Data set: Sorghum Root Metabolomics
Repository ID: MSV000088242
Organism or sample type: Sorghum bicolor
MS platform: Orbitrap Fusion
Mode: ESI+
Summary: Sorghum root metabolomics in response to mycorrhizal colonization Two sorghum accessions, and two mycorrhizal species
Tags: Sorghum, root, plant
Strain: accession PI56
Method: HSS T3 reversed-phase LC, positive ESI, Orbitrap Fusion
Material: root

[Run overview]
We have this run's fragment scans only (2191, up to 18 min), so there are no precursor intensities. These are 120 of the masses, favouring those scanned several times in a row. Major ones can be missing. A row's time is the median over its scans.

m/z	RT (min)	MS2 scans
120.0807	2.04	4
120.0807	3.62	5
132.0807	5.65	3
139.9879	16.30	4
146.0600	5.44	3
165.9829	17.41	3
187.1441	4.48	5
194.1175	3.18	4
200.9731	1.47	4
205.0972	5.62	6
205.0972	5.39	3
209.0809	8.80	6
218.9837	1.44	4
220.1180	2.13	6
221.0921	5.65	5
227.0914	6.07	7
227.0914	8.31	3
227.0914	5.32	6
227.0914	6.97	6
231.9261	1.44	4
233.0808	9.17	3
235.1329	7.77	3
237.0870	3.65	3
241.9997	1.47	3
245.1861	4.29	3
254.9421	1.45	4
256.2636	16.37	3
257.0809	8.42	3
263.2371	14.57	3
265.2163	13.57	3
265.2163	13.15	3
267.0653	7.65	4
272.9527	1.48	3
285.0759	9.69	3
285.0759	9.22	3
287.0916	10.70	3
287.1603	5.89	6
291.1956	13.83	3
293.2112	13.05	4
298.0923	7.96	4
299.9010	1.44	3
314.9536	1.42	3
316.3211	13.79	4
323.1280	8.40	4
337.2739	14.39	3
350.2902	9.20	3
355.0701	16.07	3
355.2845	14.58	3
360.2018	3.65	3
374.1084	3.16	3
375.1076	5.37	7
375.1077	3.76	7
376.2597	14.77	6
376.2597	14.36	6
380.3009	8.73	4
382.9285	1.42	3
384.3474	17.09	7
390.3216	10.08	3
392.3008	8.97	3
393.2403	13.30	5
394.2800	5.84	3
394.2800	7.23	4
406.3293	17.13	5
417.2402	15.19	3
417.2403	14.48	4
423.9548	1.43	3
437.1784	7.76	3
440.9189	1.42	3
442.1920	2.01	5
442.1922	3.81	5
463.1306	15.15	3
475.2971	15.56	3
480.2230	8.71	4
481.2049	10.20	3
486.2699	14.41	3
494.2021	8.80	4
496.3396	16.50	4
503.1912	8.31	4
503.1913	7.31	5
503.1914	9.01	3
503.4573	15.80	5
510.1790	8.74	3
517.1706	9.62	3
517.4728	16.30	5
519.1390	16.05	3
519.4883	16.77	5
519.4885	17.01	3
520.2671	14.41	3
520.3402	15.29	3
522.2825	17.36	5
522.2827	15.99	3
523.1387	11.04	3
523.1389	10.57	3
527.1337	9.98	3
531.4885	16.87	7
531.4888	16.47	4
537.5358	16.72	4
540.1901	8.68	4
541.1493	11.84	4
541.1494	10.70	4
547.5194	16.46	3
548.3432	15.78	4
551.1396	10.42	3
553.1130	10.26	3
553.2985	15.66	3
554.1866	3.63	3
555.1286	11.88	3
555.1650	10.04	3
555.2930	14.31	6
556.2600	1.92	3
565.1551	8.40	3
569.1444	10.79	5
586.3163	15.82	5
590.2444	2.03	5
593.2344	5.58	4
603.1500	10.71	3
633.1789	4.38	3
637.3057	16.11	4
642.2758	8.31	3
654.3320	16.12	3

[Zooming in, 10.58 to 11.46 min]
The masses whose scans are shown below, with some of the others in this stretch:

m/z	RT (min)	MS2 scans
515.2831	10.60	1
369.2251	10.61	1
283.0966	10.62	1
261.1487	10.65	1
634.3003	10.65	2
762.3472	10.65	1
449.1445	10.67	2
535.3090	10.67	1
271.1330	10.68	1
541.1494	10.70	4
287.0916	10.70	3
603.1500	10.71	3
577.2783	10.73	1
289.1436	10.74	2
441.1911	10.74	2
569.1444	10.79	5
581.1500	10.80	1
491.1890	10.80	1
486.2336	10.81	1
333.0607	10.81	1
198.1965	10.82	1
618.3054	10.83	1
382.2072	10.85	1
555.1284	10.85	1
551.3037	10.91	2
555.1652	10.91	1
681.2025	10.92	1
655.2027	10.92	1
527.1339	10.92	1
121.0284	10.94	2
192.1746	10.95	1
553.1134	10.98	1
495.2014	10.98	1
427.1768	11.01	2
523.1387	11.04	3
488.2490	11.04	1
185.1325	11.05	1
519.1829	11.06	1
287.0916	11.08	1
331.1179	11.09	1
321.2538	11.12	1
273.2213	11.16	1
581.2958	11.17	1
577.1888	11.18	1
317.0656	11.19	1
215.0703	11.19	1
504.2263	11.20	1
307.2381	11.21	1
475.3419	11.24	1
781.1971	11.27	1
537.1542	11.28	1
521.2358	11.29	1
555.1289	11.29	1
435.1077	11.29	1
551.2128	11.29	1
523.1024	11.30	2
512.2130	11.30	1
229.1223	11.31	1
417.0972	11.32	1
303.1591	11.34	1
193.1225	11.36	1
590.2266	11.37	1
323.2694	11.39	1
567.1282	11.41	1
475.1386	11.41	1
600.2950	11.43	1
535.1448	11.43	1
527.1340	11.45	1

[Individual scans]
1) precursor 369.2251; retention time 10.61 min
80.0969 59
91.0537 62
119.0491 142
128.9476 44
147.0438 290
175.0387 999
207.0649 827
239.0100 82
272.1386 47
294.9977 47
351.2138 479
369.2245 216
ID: Neutral losses: H2O to 351.2138. By mass alone: 91.0537 C7H7+.

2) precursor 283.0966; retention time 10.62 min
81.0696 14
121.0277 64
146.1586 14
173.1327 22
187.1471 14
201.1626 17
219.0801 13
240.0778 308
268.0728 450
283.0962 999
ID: Likely formula C17H14O4 ([M+H]+, ion C17H15O4+). Confidence 0.97. Class: Flavonoids.
Peak formulas, by exact mass:
  121.0277 = C7H5O2+
  240.0778 = C15H12O3+•
  268.0728 = C16H12O4+•
  283.0962 = C17H15O4+ (precursor)

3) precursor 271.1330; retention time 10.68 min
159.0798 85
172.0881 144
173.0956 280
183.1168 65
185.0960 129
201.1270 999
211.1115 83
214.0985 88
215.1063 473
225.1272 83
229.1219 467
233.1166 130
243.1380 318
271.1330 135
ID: The ion is C17H19O3+. Confidence 0.99.
Peak formulas, by exact mass:
  159.0798 = C11H11O+
  172.0881 = C12H12O+•
  173.0956 = C12H13O+
  183.1168 = C14H15+
  185.0960 = C13H13O+
  201.1270 = C14H17O+
  211.1115 = C15H15O+
  215.1063 = C14H15O2+
  225.1272 = C16H17O+
  229.1219 = C15H17O2+
  233.1166 = C14H17O3+
  243.1380 = C16H19O2+
  271.1330 = C17H19O3+ (precursor)

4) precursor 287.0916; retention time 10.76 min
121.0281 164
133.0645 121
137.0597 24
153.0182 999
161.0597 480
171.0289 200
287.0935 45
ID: The ion is C16H15O5+. Confidence 1.00. Class: Flavonoids.
Peak formulas, by exact mass:
  121.0281 = C7H5O2+
  133.0645 = C9H9O+
  153.0182 = C7H5O4+
  161.0597 = C10H9O2+
  171.0289 = C7H7O5+
  287.0935 = C16H15O5+ (precursor)

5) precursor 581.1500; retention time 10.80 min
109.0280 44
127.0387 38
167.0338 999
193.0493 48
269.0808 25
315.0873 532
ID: The ion is C26H29O15+. Confidence 0.96.
Peak formulas, by exact mass:
  109.0280 = C6H5O2+
  167.0338 = C8H7O4+
  193.0493 = C10H9O4+

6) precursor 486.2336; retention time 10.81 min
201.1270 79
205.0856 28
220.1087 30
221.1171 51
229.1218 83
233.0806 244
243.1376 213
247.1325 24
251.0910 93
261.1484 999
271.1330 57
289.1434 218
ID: Likely formula C23H32O10 ([M+NH4]+, ion C23H36NO10+). Confidence 0.91.
Peak formulas, by exact mass:
  201.1270 = C14H17O+
  221.1171 = C13H17O3+
  229.1218 = C15H17O2+
  233.0806 = C13H13O4+
  243.1376 = C16H19O2+
  251.0910 = C13H15O5+
  261.1484 = C16H21O3+
  289.1434 = C17H21O4+

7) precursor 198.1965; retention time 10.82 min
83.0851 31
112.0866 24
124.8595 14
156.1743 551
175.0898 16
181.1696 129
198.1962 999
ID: Likely formula C11H23N3 ([M+H]+, ion C11H24N3+). Confidence 0.91.
Peak formulas, by exact mass:
  83.0851 = C6H11+
  112.0866 = C5H10N3+
  156.1743 = C10H22N+
  181.1696 = C11H21N2+
  198.1962 = C11H24N3+ (precursor)

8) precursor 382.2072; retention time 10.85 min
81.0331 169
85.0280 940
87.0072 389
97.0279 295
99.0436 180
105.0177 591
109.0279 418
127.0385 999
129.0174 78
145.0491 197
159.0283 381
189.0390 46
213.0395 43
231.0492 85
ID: Likely formula C16H28O9 ([M+NH4]+, ion C16H32NO9+). Confidence 1.00. Class: Fatty Acyls.
Peak formulas, by exact mass:
  81.0331 = C5H5O+
  85.0280 = C4H5O2+
  87.0072 = C3H3O3+
  97.0279 = C5H5O2+
  99.0436 = C5H7O2+
  105.0177 = C3H5O4+
  109.0279 = C6H5O2+
  127.0385 = C6H7O3+
  129.0174 = C5H5O4+
  145.0491 = C6H9O4+
  159.0283 = C6H7O5+
  189.0390 = C7H9O6+

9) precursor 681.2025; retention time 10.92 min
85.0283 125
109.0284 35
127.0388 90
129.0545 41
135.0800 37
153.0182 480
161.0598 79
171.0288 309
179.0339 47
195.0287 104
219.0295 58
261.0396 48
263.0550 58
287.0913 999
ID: The ion is C31H37O17+. Confidence 0.99. Class: Flavonoids.
Peak formulas, by exact mass:
  85.0283 = C4H5O2+
  127.0388 = C6H7O3+
  129.0545 = C6H9O3+
  153.0182 = C7H5O4+
  161.0598 = C10H9O2+
  171.0288 = C7H7O5+
  179.0339 = C9H7O4+
  195.0287 = C9H7O5+
  263.0550 = C13H11O6+
  287.0913 = C16H15O5+

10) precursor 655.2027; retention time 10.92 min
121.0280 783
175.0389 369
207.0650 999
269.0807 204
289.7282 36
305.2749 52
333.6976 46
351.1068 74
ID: The ion is C33H35O14+. Confidence 0.94.
Peak formulas, by exact mass:
  121.0280 = C7H5O2+
  175.0389 = C10H7O3+
  207.0650 = C11H11O4+
  269.0807 = C16H13O4+
  351.1068 = C17H19O8+

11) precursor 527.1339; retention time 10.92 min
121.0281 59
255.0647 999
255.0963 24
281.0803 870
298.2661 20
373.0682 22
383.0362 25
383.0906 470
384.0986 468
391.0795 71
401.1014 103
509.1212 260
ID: Tentative composition C30H23O9+. Confidence 0.80.
Peak formulas, by exact mass:
  121.0281 = C7H5O2+
  255.0647 = C15H11O4+
  281.0803 = C17H13O4+
  383.0906 = C24H15O5+
  384.0986 = C24H16O5+•
  391.0795 = C22H15O7+
  401.1014 = C24H17O6+
  509.1212 = C30H21O8+

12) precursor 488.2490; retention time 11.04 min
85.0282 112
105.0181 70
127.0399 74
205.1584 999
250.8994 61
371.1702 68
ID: Likely formula C23H34O10 ([M+NH4]+, ion C23H38NO10+). Confidence 0.97.
Peak formulas, by exact mass:
  85.0282 = C4H5O2+
  105.0181 = C3H5O4+
  205.1584 = C14H21O+

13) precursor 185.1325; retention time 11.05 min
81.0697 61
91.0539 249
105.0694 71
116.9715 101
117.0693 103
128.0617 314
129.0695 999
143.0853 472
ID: The ion is C14H17+. Confidence 1.00.
Peak formulas, by exact mass:
  81.0697 = C6H9+
  91.0539 = C7H7+
  105.0694 = C8H9+
  117.0693 = C9H9+
  128.0617 = C10H8+•
  129.0695 = C10H9+
  143.0853 = C11H11+

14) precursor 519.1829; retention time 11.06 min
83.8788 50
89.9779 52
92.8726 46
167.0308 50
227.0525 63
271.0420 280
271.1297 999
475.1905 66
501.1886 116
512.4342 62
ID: Likely formula C24H32O11 ([M+Na]+, ion C24H32NaO11+). Confidence 0.97.
Peak formulas, by exact mass:
  167.0308 = C6H8NaO4+
  227.0525 = C8H12NaO6+
  271.0420 = C9H12NaO8+
  271.1297 = C15H20NaO3+

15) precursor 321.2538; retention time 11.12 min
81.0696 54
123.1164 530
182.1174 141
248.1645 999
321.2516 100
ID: Likely formula C19H32N2O2 ([M+H]+, ion C19H33N2O2+). Confidence 0.99.
Peak formulas, by exact mass:
  81.0696 = C6H9+
  123.1164 = C9H15+
  182.1174 = C10H16NO2+
  248.1645 = C15H22NO2+
  321.2516 = C19H33N2O2+ (precursor)

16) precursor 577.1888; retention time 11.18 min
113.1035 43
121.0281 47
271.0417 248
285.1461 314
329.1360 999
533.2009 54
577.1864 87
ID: Likely formula C26H34O13 ([M+Na]+, ion C26H34NaO13+).

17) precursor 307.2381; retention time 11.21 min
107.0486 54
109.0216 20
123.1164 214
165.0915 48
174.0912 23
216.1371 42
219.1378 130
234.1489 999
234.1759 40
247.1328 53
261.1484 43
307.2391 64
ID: The ion is C18H31N2O2+. Confidence 0.99.
Peak formulas, by exact mass:
  107.0486 = C7H7O+
  123.1164 = C9H15+
  165.0915 = C10H13O2+
  219.1378 = C14H19O2+
  234.1489 = C14H20NO2+
  307.2391 = C18H31N2O2+ (precursor)
Chance of each structure for C18H30N2O2 [M+H]+:
  CC1CCC2C(=O)N(C3CC(C)(C)NC(C)(C)C3)C(=O)C2C1, p=0.23
  CC1CCCc2c1c(O)n(C1CC(C)(C)NC(C)(C)C1)c2O, p=0.06
  something else, p=0.71

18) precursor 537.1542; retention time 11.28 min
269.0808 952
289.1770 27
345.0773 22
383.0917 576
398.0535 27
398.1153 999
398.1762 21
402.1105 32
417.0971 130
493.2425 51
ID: The ion at 269.0808 would be the monomer if this is a proton-bound dimer. Tentative formulas, best first: C18H30N2NaO15+ 0.09.

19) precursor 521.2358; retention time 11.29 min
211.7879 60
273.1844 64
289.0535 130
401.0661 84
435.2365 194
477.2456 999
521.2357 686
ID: Likely formula C25H38O10 ([M+Na]+, ion C25H38NaO10+). Confidence 0.98.
Peak formulas, by exact mass:
  273.1844 = C18H25O2+
  289.0535 = C11H13O9+
  435.2365 = C24H35O7+
  477.2456 = C24H38NaO8+
  521.2357 = C25H38NaO10+ (precursor)

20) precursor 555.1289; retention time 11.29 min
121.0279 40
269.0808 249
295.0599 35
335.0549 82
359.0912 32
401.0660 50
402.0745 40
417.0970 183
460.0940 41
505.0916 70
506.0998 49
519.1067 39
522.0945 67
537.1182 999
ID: Likely formula C31H22O10 ([M+H]+, ion C31H23O10+).

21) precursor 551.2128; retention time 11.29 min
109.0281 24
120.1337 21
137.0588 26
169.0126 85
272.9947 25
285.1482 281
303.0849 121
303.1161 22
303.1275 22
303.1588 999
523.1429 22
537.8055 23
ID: The ion is C27H35O12+. Confidence 0.96.
Peak formulas, by exact mass:
  169.0126 = C7H5O5+
  285.1482 = C18H21O3+
  303.0849 = C16H15O6+
  303.1588 = C18H23O4+

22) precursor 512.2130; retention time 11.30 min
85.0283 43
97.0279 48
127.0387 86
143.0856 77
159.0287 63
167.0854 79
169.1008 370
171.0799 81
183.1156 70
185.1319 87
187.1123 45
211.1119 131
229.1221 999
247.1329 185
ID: Likely formula C24H30O11 ([M+NH4]+, ion C24H34NO11+). Confidence 0.98.
Peak formulas, by exact mass:
  85.0283 = C4H5O2+
  97.0279 = C5H5O2+
  127.0387 = C6H7O3+
  143.0856 = C11H11+
  159.0287 = C6H7O5+
  167.0854 = C13H11+
  169.1008 = C13H13+
  171.0799 = C12H11O+
  183.1156 = C14H15+
  185.1319 = C14H17+
  211.1119 = C15H15O+
  229.1221 = C15H17O2+
  247.1329 = C15H19O3+

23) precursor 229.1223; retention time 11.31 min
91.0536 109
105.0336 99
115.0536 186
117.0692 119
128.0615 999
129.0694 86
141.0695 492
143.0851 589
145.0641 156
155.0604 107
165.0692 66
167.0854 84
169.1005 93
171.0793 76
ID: The ion is C15H17O2+. Confidence 1.00.
Peak formulas, by exact mass:
  91.0536 = C7H7+
  105.0336 = C7H5O+
  115.0536 = C9H7+
  117.0692 = C9H9+
  128.0615 = C10H8+•
  129.0694 = C10H9+
  141.0695 = C11H9+
  143.0851 = C11H11+
  145.0641 = C10H9O+
  165.0692 = C13H9+
  167.0854 = C13H11+
  169.1005 = C13H13+
  171.0793 = C12H11O+

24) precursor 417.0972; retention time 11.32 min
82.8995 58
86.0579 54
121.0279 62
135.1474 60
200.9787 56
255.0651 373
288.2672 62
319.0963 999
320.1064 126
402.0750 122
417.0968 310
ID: Tentative formulas, best first: C19H22NaO7S+ 0.09.

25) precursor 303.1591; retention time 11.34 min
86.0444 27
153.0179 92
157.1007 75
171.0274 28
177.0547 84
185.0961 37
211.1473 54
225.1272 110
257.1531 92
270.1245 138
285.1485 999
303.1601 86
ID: The ion is C18H23O4+. Confidence 1.00.
Peak formulas, by exact mass:
  153.0179 = C7H5O4+
  157.1007 = C12H13+
  177.0547 = C10H9O3+
  211.1473 = C16H19+
  225.1272 = C16H17O+
  257.1531 = C17H21O2+
  270.1245 = C17H18O3+•
  285.1485 = C18H21O3+
  303.1601 = C18H23O4+ (precursor)

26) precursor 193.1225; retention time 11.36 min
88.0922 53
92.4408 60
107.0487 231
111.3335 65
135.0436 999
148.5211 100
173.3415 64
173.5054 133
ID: Likely formula C12H16O2 ([M+H]+, ion C12H17O2+). Confidence 0.86.
Peak formulas, by exact mass:
  107.0487 = C7H7O+
  135.0436 = C8H7O2+
Chance of each structure for C12H16O2 [M+H]+:
  Benzyl isovalerate, CC(C)CC(=O)OCc1ccccc1, p=0.34
  something else, p=0.66

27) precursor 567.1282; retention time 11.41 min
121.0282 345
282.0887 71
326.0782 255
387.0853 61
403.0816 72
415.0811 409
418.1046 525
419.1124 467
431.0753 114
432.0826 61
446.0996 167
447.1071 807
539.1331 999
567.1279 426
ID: Likely formula C32H22O10 ([M+H]+, ion C32H23O10+). Confidence 0.75.
Peak formulas, by exact mass:
  121.0282 = C7H5O2+
  326.0782 = C18H14O6+•
  387.0853 = C23H15O6+
  415.0811 = C24H15O7+
  418.1046 = C24H18O7+•
  419.1124 = C24H19O7+
  431.0753 = C24H15O8+
  447.1071 = C25H19O8+
  539.1331 = C31H23O9+
  567.1279 = C32H23O10+ (precursor)

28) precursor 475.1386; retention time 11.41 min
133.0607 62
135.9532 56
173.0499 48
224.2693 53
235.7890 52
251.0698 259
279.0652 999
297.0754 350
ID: Tentative composition C27H23O8+. Confidence 0.68.
Peak formulas, by exact mass:
  251.0698 = C16H11O3+
  279.0652 = C17H11O4+
  297.0754 = C17H13O5+

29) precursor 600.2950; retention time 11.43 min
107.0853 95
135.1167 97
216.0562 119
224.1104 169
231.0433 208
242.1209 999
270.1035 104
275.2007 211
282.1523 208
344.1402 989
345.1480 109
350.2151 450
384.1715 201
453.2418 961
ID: By mass alone: 135.1167 C10H15+, 107.0853 C8H11+.

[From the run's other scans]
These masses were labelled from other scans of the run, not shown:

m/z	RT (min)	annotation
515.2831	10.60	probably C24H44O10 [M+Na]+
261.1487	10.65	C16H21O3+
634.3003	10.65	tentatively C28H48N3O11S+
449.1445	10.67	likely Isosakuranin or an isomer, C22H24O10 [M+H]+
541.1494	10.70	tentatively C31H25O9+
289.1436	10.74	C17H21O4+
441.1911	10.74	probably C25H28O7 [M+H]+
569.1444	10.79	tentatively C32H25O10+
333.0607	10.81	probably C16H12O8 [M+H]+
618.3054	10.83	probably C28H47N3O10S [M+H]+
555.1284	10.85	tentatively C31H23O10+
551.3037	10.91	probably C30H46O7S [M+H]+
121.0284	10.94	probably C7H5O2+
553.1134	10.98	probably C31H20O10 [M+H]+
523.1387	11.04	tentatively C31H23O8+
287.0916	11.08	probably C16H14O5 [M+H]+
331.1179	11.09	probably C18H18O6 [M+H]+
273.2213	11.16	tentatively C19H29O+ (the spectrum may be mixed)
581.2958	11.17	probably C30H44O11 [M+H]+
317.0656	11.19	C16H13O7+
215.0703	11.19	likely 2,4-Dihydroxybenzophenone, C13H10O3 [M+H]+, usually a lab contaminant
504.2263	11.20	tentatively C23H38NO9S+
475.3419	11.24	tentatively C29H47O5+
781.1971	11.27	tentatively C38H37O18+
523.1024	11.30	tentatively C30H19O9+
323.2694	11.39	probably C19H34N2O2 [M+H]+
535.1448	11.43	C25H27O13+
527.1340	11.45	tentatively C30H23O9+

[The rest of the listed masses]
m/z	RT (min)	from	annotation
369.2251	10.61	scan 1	unlabelled
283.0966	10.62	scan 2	probably C17H14O4 [M+H]+
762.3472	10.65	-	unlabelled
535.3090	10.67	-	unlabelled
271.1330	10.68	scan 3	C17H19O3+
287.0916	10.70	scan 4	C16H15O5+
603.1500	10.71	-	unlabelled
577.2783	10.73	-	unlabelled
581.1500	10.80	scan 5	C26H29O15+
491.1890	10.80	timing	probably [M+Na]+ of the molecule that gives 486.2336 (C23H32O10)
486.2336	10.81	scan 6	probably C23H32O10 [M+NH4]+
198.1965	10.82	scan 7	probably C11H23N3 [M+H]+
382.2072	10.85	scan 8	probably C16H28O9 [M+NH4]+
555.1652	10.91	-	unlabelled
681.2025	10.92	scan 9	C31H37O17+
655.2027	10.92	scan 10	C33H35O14+
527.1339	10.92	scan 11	tentatively C30H23O9+
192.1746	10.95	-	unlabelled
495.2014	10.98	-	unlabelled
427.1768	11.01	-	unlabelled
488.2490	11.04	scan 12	probably C23H34O10 [M+NH4]+
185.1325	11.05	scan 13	C14H17+
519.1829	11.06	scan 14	probably C24H32O11 [M+Na]+
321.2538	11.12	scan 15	probably C19H32N2O2 [M+H]+
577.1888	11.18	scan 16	probably C26H34O13 [M+Na]+
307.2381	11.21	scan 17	C18H31N2O2+
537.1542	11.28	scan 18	unlabelled
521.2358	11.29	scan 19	probably C25H38O10 [M+Na]+
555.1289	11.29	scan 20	probably C31H22O10 [M+H]+
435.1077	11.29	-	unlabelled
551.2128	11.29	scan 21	C27H35O12+
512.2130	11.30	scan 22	probably C24H30O11 [M+NH4]+
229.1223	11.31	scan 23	C15H17O2+
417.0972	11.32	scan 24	unlabelled
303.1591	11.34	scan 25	C18H23O4+
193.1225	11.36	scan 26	probably C12H16O2 [M+H]+
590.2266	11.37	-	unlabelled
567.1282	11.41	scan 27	probably C32H22O10 [M+H]+
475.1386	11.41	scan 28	tentatively C27H23O8+
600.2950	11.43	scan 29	unlabelled

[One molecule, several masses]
- At 10.81 min, 2 masses probably come from one molecule, C23H32O10: 486.2336 [M+NH4]+ and 491.1890 [M+Na]+.